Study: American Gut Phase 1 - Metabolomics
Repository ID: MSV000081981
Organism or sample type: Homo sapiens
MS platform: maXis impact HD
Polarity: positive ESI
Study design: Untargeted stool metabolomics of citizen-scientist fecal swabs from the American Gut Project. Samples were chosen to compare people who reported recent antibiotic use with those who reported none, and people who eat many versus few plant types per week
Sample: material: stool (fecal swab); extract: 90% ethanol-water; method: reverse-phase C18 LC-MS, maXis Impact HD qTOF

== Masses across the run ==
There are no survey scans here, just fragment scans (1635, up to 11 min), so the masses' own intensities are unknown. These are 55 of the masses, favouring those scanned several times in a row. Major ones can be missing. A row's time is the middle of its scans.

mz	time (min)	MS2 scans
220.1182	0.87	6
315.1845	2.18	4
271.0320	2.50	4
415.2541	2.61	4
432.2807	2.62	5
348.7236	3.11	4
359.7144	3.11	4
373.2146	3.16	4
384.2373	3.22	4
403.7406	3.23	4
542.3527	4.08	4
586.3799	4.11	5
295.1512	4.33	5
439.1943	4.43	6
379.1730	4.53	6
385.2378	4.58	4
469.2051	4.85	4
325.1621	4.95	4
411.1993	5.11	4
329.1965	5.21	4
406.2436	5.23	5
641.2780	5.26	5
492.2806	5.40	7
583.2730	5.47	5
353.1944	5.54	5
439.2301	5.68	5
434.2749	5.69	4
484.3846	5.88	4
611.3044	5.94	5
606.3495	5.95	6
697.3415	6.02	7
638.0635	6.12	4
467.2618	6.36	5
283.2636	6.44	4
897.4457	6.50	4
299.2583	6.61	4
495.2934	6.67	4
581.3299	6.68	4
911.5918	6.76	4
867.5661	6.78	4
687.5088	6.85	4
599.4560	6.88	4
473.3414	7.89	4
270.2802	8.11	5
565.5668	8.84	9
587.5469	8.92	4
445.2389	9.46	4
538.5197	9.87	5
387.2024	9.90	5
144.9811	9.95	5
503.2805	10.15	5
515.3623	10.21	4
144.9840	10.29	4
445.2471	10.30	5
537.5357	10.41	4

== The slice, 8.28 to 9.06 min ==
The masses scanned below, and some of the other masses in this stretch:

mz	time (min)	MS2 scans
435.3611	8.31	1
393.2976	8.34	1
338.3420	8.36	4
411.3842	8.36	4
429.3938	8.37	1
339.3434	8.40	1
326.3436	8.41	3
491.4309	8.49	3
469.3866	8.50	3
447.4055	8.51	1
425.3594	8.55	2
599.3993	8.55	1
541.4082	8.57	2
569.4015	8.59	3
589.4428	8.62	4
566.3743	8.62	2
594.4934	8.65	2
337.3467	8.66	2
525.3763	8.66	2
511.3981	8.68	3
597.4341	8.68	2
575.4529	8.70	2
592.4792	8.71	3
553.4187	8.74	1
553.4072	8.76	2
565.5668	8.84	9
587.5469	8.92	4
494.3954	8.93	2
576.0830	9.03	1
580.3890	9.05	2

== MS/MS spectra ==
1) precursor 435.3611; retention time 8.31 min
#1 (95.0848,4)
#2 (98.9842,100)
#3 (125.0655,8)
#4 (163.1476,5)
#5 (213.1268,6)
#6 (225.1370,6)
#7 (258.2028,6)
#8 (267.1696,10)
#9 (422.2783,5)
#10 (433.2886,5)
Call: [M+H]+ of C24H51O4P; best candidate, uncertain: Tris(2-ethylhexyl)phosphate, CCCCC(CC)COP(=O)(OCC(CC)CCCC)OCC(CC)CCCC. Class: Organic phosphoric acids and derivatives.
Annotated peaks:
m/z 95.0848 C7H11+
m/z 98.9842 H4O4P+
m/z 163.1476 C12H19+
Candidates for C24H51O4P [M+H]+, with the chance of each:
Tris(2-ethylhexyl)phosphate, CCCCC(CC)COP(=O)(OCC(CC)CCCC)OCC(CC)CCCC 65%
dodecyl dihexyl phosphate, CCCCCCCCCCCCOP(=O)(OCCCCCC)OCCCCCC 5%
not listed 30%

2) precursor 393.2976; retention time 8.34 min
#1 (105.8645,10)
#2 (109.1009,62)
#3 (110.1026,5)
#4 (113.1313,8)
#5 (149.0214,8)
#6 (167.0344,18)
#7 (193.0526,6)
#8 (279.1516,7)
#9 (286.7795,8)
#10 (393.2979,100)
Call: Best ion formula, uncertain: C24H41O4+.
Annotated peaks:
m/z 109.1009 C8H13+
m/z 113.1313 C8H17+
m/z 167.0344 C8H7O4+
m/z 393.2979 C24H41O4+ precursor

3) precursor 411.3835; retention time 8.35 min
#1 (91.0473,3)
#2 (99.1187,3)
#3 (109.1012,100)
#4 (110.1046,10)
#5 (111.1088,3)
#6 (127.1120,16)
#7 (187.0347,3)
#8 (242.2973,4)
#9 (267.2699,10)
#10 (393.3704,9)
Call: Likely formula C26H50O3 ([M+H]+, ion C26H51O3+). This scan alone may not settle the call.
Annotated peaks:
m/z 109.1012 C8H13+
m/z 127.1120 C8H15O+
m/z 393.3704 C26H49O2+
Candidates for C26H50O3 [M+H]+, with the chance of each:
4-(oxolan-2-yl)butan-2-yl octadecanoate, CCCCCCCCCCCCCCCCCC(=O)OC(C)CCC1CCCO1 9%
6-(oxiran-2-yl)hexyl octadecanoate, CCCCCCCCCCCCCCCCCC(=O)OCCCCCCC1CO1 3%
not listed 88%

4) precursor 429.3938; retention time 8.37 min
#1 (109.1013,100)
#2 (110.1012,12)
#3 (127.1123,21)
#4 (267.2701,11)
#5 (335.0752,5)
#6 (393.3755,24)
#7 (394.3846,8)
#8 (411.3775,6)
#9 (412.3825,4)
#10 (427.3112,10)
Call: Ion formula C26H53O4+; adduct and structure open. This scan alone may not settle the call.
Annotated peaks:
m/z 109.1013 C8H13+
m/z 127.1123 C8H15O+

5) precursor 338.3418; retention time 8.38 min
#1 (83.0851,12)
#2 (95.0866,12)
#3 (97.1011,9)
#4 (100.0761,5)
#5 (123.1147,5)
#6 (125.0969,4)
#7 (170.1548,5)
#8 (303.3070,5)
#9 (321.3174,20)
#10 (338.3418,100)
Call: Ion formula C22H44NO+; adduct and structure open.

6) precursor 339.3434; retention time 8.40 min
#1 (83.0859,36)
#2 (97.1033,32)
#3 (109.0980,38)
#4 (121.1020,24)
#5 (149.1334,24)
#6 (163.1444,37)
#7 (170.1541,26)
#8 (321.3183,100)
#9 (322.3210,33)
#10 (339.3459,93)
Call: By mass alone: 83.0859 C6H11+. No formula scored well. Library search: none.

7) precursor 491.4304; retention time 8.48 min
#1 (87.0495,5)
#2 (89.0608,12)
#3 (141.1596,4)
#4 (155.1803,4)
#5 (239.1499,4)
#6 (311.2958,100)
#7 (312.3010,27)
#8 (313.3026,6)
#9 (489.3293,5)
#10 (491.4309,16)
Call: Ion formula C28H59O6+; adduct and structure open. This scan alone may not settle the call. Some main peaks are unassigned, so the spectrum may be mixed.

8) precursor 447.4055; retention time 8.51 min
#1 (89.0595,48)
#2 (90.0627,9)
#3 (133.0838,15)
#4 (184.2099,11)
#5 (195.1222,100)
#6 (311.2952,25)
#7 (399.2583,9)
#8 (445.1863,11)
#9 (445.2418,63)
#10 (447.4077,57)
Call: By mass alone: 89.0595 C4H9O2+. No formula scored well. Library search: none.

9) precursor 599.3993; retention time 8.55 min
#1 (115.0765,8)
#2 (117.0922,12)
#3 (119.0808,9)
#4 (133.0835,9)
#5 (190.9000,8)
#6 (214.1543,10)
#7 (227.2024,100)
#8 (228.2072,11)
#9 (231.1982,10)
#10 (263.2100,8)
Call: By mass alone: 119.0808 C4H11N2O2+. No formula scored well. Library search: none.

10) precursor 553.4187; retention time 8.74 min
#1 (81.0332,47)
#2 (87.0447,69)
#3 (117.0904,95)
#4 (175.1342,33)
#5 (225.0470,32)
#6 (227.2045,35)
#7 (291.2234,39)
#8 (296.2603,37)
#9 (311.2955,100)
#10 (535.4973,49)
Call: By mass alone: 87.0447 C4H7O2+. No formula scored well. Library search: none.

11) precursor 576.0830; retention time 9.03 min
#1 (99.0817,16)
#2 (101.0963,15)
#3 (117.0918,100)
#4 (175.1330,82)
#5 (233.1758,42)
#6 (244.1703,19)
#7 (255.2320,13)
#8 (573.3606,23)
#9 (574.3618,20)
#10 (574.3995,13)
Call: By mass alone: 117.0918 C6H13O2+, 101.0963 C6H13O+. No formula scored well. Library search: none.

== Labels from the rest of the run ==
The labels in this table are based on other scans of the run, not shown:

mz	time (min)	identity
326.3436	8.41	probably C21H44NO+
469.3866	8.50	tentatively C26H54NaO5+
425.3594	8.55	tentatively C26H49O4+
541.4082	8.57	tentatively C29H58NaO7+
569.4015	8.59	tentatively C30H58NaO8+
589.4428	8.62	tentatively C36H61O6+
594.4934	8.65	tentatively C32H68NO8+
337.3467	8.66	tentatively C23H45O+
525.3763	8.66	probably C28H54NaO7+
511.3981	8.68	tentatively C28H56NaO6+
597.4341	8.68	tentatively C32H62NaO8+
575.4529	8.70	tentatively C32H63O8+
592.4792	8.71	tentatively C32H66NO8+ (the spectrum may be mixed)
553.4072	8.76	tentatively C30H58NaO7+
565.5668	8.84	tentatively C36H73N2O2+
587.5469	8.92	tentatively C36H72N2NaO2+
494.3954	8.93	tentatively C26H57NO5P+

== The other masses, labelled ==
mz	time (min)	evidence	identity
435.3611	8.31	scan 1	tentatively Tris(2-ethylhexyl)phosphate, C24H51O4P [M+H]+, usually a lab contaminant
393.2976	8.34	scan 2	tentatively C24H41O4+
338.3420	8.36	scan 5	probably C22H44NO+
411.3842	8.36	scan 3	probably C26H50O3 [M+H]+
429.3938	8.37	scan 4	probably C26H53O4+
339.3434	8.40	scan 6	unlabelled
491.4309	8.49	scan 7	probably C28H59O6+ (the spectrum may be mixed)
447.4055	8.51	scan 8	unlabelled
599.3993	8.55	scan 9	unlabelled
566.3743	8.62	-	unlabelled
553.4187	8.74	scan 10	unlabelled
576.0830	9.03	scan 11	unlabelled
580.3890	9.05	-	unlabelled